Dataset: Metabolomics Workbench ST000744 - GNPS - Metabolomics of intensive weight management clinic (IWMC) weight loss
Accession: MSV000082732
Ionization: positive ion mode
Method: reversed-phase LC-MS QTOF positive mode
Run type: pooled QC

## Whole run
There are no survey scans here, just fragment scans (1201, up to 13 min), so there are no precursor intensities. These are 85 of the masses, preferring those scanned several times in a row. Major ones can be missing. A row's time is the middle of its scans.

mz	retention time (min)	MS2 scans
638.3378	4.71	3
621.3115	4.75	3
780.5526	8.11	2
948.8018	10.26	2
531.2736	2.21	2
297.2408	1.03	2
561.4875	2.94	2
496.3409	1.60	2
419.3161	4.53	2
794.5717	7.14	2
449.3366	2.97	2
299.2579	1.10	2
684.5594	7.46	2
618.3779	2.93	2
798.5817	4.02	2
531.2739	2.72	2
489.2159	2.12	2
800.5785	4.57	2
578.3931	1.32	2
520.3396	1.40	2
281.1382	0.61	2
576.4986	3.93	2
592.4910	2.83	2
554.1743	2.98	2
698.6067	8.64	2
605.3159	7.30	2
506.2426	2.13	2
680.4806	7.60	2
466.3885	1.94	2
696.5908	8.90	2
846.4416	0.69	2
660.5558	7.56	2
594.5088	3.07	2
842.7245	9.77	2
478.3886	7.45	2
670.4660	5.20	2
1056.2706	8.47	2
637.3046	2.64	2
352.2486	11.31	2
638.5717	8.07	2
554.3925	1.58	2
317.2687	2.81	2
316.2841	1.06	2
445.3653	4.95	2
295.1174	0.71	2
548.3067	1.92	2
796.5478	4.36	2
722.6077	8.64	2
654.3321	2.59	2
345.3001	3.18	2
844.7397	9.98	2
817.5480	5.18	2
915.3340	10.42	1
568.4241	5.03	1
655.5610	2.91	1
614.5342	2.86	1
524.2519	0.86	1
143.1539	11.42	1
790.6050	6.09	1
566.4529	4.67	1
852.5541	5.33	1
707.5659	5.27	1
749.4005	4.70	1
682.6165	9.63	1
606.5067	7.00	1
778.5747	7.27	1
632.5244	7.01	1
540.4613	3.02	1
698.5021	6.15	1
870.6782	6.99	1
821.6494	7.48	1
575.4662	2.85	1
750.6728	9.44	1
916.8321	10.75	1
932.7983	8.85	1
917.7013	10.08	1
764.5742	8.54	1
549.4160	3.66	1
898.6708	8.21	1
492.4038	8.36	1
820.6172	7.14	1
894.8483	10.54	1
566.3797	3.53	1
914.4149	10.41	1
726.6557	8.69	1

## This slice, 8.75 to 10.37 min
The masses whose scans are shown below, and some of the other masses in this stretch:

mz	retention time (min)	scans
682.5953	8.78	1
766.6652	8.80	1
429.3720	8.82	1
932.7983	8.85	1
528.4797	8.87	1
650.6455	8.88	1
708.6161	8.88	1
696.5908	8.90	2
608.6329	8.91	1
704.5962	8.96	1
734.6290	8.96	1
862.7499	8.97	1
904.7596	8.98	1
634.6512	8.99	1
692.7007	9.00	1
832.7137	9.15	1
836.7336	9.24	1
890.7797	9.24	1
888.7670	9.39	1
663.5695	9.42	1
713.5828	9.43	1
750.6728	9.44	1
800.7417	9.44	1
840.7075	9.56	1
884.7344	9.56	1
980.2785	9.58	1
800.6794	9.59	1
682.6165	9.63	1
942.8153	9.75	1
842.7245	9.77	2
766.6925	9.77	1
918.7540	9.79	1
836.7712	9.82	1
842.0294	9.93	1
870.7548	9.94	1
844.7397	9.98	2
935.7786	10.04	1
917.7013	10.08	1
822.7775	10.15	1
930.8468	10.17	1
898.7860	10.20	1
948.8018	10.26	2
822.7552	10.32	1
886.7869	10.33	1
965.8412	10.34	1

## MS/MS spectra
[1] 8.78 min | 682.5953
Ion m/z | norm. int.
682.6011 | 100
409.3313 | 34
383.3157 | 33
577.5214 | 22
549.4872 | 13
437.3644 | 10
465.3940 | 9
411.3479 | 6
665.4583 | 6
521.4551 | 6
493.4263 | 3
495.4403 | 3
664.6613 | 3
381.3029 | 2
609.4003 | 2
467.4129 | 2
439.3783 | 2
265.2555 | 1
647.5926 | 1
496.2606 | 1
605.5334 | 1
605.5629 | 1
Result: Composition C41H80NO6+; not identified further. Estimated probability 0.99.
Annotated peaks: 682.6011 = C41H80NO6+ precursor | 577.5214 = C40H67NO+• | 549.4872 = C35H65O4+ | 521.4551 = C33H61O4+ | 495.4403 = C31H59O4+ | 493.4263 = C31H57O4+ | 465.3940 = C29H53O4+ | 439.3783 = C27H51O4+ | 411.3479 = C25H47O4+ | 409.3313 = C25H45O4+ | 383.3157 = C23H43O4+

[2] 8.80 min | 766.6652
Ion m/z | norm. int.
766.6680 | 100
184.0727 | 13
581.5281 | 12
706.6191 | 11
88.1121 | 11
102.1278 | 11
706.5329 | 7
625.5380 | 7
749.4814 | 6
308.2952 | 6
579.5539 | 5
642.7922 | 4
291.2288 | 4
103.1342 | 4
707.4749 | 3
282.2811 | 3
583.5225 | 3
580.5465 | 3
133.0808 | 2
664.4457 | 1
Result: Fragments with one fitting formula: 102.1278 C6H16N+, 88.1121 C5H14N+. No confident formula. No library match.

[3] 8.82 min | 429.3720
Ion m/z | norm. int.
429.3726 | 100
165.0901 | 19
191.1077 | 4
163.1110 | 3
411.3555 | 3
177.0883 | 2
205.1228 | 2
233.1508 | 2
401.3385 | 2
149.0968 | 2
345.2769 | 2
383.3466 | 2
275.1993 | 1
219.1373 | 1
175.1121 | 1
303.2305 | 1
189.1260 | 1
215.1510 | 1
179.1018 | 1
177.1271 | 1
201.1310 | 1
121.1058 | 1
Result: Composition C29H49O2+; not identified further. Estimated probability 0.99.
Structure candidates, most likely first: Cc1c(C)c2c(c(C)c1O)C=CC(C)(CCCC(C)CCCC(C)CCCC(C)C)O2 as [M+H]+: 0.12 | Tocopherylquinone, CC1=C(C)C(=O)C(CCC(C)(O)CCCC(C)CCCC(C)CCCC(C)C)=C(C)C1=O as [M+H-H2O]+: 0.09 | Cc1c(C)c2c(c(C)c1O)CCC(C)(CCCC(C)CCCC(C)CCCC(C)(C)O)O2 as [M+H-H2O]+: 0.04 | 13-hydroxy-alpha-tocopherol, Cc1c(C)c2c(c(C)c1O)CCC(C)(CCCC(C)CCCC(C)CCCC(C)CO)O2 as [M+H-H2O]+: 0.03 | other: 0.72
Annotated peaks: 429.3726 = C29H49O2+ precursor | 345.2769 = C23H37O2+ (C6H12 lost) | 303.2305 = C20H31O2+ | 275.1993 = C18H27O2+ | 219.1373 = C14H19O2+ | 205.1228 = C13H17O2+ | 177.1271 = C12H17O+ | 175.1121 = C12H15O+ | 165.0901 = C10H13O2+ | 163.1110 = C11H15O+ | 149.0968 = C10H13O+

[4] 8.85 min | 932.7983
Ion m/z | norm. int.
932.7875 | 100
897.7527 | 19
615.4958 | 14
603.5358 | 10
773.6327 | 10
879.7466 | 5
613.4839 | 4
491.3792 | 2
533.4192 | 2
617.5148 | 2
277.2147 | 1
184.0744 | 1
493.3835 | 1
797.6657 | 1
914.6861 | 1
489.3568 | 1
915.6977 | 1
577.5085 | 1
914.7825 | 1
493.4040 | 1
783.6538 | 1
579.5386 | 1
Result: Tentative composition C57H106NO8+.
Annotated peaks: 932.7875 = C57H106NO8+ precursor | 897.7527 = C57H101O7+ (H2O + NH3 lost) | 879.7466 = C57H99O6+ (2 H2O + NH3 lost) | 617.5148 = C39H69O5+ | 615.4958 = C39H67O5+ | 603.5358 = C39H71O4+ | 533.4192 = C33H57O5+ | 493.3835 = C37H49+ | 489.3568 = C30H49O5+ | 277.2147 = C18H29O2+

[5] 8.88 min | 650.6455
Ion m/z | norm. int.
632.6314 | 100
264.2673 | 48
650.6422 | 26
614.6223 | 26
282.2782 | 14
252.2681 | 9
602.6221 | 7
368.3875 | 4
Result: Cer 18:1;O2/24:0, C42H83NO3, [M+H]+; ceramide by its class-specific fragments.
Annotated peaks: 650.6422 = C42H84NO3+ precursor | 632.6314 = C42H82NO2+ (H2O lost) | 614.6223 = C42H80NO+ (2 H2O lost) | 602.6221 = C41H80NO+ (CH4O2 lost) | 282.2782 = C18H36NO+ | 264.2673 = C18H34N+ | 252.2681 = C17H34N+

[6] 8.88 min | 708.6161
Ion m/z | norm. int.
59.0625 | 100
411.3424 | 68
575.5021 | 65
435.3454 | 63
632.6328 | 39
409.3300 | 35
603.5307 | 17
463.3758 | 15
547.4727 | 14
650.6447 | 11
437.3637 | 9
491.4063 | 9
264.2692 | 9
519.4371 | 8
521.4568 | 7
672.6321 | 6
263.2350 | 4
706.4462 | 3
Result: Composition C43H82NO6+; not identified further. Estimated probability 0.97. Likely class: Glycerolipids.
Annotated peaks: 603.5307 = C39H71O4+ | 575.5021 = C37H67O4+ | 547.4727 = C35H63O4+ | 521.4568 = C33H61O4+ | 519.4371 = C33H59O4+ | 491.4063 = C31H55O4+ | 463.3758 = C29H51O4+ | 437.3637 = C27H49O4+ | 435.3454 = C27H47O4+ | 409.3300 = C25H45O4+ | 264.2692 = C18H34N+

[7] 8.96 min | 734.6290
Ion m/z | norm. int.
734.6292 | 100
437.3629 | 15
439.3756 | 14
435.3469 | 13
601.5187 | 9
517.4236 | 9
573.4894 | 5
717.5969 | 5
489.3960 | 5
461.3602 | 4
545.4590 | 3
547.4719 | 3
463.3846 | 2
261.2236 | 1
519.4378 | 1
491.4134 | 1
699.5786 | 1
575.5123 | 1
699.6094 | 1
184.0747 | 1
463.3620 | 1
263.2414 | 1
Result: Level 3: TG 42:3 | C45H80O6 | [M+NH4]+.
Annotated peaks: 734.6292 = C45H84NO6+ precursor | 601.5187 = C39H69O4+ | 573.4894 = C37H65O4+ | 547.4719 = C35H63O4+ | 519.4378 = C33H59O4+ | 517.4236 = C33H57O4+ | 461.3602 = C29H49O4+ | 439.3756 = C27H51O4+ | 437.3629 = C27H49O4+ | 435.3469 = C27H47O4+

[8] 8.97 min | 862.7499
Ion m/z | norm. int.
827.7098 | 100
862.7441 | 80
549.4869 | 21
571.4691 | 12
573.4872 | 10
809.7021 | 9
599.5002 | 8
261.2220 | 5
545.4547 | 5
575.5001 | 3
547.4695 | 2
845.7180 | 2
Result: Ion C53H100NO7+, likely [M+NH4]+ of C53H96O7; structure open. Estimated probability 0.94.
Annotated peaks: 862.7441 = C53H100NO7+ precursor | 827.7098 = C53H95O6+ (H2O + NH3 lost) | 809.7021 = C53H93O5+ (2 H2O + NH3 lost) | 573.4872 = C37H65O4+ | 549.4869 = C35H65O4+ | 545.4547 = C35H61O4+ | 261.2220 = C18H29O+

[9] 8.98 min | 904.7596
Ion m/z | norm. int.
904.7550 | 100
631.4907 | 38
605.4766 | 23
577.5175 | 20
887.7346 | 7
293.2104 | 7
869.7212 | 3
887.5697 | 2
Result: Level 3: C55H98O8 | [M+NH4]+ | TG 52:4;O2 or isomer.
Annotated peaks: 904.7550 = C55H102NO8+ precursor | 887.7346 = C55H99O8+ (NH3 lost) | 631.4907 = C39H67O6+ | 605.4766 = C37H65O6+ | 577.5175 = C37H69O4+ | 293.2104 = C18H29O3+

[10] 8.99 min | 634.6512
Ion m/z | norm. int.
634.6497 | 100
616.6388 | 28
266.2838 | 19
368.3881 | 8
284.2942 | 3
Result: Composition C42H84NO2+; not identified further. Estimated probability 1.00.
Annotated peaks: 634.6497 = C42H84NO2+ precursor | 616.6388 = C42H82NO+ (H2O lost) | 368.3881 = C24H50NO+ | 284.2942 = C18H38NO+ | 266.2838 = C18H36N+

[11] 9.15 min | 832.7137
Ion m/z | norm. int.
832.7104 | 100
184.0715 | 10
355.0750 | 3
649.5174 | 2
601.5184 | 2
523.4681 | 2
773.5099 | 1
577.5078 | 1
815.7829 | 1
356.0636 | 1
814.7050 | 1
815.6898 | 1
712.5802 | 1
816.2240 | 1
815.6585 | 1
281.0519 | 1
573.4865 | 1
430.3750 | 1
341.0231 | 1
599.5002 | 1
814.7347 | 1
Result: Level 3: PC O-40:0 | C48H98NO7P | [M+H]+.
Annotated peaks: 832.7104 = C48H99NO7P+ precursor | 815.6898 = C48H96O7P+ (NH3 lost) | 814.7050 = C48H97NO6P+ (H2O lost) | 649.5174 = C36H74O7P+

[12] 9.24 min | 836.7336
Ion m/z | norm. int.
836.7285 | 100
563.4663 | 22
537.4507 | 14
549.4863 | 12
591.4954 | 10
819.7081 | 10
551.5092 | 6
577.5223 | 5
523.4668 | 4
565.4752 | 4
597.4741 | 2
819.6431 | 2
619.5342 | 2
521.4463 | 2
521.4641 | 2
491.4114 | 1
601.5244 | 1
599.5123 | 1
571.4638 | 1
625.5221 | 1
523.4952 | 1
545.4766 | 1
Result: Ion C51H98NO7+, likely [M+NH4]+ of C51H94O7; structure open. Estimated probability 0.96.
Annotated peaks: 836.7285 = C51H98NO7+ precursor | 819.7081 = C51H95O7+ (NH3 lost) | 597.4741 = C35H65O7+ | 591.4954 = C37H67O5+ | 563.4663 = C35H63O5+ | 549.4863 = C35H65O4+ | 545.4766 = C32H65O6+ | 537.4507 = C33H61O5+ | 491.4114 = C31H55O4+

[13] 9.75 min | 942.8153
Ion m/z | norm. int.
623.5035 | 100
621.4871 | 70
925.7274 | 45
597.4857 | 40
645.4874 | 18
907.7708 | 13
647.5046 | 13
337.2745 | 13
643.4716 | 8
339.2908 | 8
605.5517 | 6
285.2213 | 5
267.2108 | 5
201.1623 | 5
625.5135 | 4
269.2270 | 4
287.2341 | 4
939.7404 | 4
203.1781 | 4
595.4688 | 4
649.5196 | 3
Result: Tentative composition C57H109NNaO7+. Another ion of the same compound would help confirm this.

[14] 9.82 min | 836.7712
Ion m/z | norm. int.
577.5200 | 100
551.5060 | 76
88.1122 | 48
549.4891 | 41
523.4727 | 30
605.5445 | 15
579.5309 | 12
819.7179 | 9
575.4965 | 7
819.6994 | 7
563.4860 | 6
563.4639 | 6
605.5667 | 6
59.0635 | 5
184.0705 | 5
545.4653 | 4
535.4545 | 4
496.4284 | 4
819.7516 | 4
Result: Composition C52H102NO6+; not identified further. A better scan would help confirm this. Estimated probability 0.91.
Annotated peaks: 579.5309 = C37H71O4+ | 577.5200 = C37H69O4+ | 549.4891 = C35H65O4+ | 523.4727 = C33H63O4+

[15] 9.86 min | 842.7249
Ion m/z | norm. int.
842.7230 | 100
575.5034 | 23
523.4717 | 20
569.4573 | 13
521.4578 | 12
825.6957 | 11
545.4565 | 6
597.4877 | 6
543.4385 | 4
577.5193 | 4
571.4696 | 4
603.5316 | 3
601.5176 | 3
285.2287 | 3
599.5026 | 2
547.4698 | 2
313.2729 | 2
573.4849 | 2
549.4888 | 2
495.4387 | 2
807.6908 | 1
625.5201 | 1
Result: Composition C53H96NO6+; not identified further. Estimated probability 0.99.
Annotated peaks: 842.7230 = C53H96NO6+ precursor | 825.6957 = C53H93O6+ (NH3 lost) | 625.5201 = C41H69O4+ | 603.5316 = C39H71O4+ | 601.5176 = C39H69O4+ | 599.5026 = C39H67O4+ | 597.4877 = C39H65O4+ | 577.5193 = C37H69O4+ | 575.5034 = C37H67O4+ | 573.4849 = C37H65O4+ | 571.4696 = C37H63O4+ | 569.4573 = C37H61O4+ | 549.4888 = C35H65O4+ | 547.4698 = C35H63O4+ | 545.4565 = C35H61O4+ | 543.4385 = C35H59O4+ | 523.4717 = C33H63O4+ | 495.4387 = C31H59O4+ | 313.2729 = C19H37O3+

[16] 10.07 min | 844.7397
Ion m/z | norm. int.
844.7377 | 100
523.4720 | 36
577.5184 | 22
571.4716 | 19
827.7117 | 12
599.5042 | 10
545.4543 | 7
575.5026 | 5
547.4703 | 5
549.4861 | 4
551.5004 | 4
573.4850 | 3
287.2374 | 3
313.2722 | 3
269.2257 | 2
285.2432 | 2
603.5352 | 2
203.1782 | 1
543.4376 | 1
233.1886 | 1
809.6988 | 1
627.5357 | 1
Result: Lipid: TG 50:4 (C53H94O6, [M+NH4]+). Sum composition; the individual chains are not resolved.
Annotated peaks: 844.7377 = C53H98NO6+ precursor | 827.7117 = C53H95O6+ (NH3 lost) | 603.5352 = C39H71O4+ | 599.5042 = C39H67O4+ | 577.5184 = C37H69O4+ | 575.5026 = C37H67O4+ | 573.4850 = C37H65O4+ | 571.4716 = C37H63O4+ | 551.5004 = C35H67O4+ | 549.4861 = C35H65O4+ | 547.4703 = C35H63O4+ | 545.4543 = C35H61O4+ | 523.4720 = C33H63O4+ | 313.2722 = C19H37O3+ | 287.2374 = C20H31O+ | 285.2432 = C17H33O3+ | 269.2257 = C20H29+

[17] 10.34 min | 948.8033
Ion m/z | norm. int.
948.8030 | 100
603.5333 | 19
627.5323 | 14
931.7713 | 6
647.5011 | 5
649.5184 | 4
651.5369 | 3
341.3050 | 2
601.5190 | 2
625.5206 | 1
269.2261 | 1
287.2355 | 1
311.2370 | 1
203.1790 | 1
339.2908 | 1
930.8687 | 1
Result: Lipid: TG 58:8 (C61H102O6, [M+NH4]+).
Annotated peaks: 948.8030 = C61H106NO6+ precursor | 931.7713 = C61H103O6+ (NH3 lost) | 651.5369 = C43H71O4+ | 649.5184 = C43H69O4+ | 647.5011 = C43H67O4+ | 627.5323 = C41H71O4+ | 625.5206 = C41H69O4+ | 603.5333 = C39H71O4+ | 601.5190 = C39H69O4+ | 341.3050 = C21H41O3+ | 311.2370 = C22H31O+ | 287.2355 = C20H31O+ | 269.2261 = C20H29+ | 203.1790 = C15H23+

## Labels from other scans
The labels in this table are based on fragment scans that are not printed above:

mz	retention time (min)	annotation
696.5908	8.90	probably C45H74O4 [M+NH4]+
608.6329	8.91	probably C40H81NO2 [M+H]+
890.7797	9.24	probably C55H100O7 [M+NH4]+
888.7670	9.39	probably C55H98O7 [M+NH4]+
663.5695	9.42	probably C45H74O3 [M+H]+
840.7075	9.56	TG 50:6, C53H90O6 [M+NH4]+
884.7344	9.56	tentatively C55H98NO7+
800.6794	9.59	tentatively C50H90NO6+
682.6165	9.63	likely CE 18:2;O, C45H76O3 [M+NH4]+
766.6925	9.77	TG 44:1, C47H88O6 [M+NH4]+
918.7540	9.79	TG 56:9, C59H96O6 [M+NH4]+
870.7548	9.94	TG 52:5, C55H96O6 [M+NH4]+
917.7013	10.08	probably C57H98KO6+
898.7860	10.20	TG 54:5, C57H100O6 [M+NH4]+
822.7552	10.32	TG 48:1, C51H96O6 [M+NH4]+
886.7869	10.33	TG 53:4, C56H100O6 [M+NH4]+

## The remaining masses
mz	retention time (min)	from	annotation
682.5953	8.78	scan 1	C41H80NO6+
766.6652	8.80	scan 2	not assigned
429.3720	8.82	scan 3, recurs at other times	C29H49O2+ (perhaps background, or a peak's tail)
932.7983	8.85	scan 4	tentatively C57H106NO8+
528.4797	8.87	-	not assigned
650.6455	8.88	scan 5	Cer 18:1;O2/24:0, C42H83NO3 [M+H]+
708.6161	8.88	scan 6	C43H82NO6+
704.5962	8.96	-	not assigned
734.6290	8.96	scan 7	TG 42:3, C45H80O6 [M+NH4]+
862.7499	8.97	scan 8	probably C53H96O7 [M+NH4]+
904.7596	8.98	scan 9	tentatively TG 52:4;O2 or an isomer, C55H98O8 [M+NH4]+
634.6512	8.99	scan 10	C42H84NO2+
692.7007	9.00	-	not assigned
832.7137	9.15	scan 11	PC O-40:0, C48H98NO7P [M+H]+
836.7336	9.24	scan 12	probably C51H94O7 [M+NH4]+
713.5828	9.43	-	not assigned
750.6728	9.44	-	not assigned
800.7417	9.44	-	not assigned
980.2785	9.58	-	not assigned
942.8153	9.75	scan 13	tentatively C57H109NNaO7+
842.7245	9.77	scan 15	C53H96NO6+
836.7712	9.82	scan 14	probably C52H102NO6+
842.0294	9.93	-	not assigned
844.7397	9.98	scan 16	TG 50:4, C53H94O6 [M+NH4]+
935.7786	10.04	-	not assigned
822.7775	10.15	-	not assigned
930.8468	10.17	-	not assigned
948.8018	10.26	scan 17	TG 58:8, C61H102O6 [M+NH4]+
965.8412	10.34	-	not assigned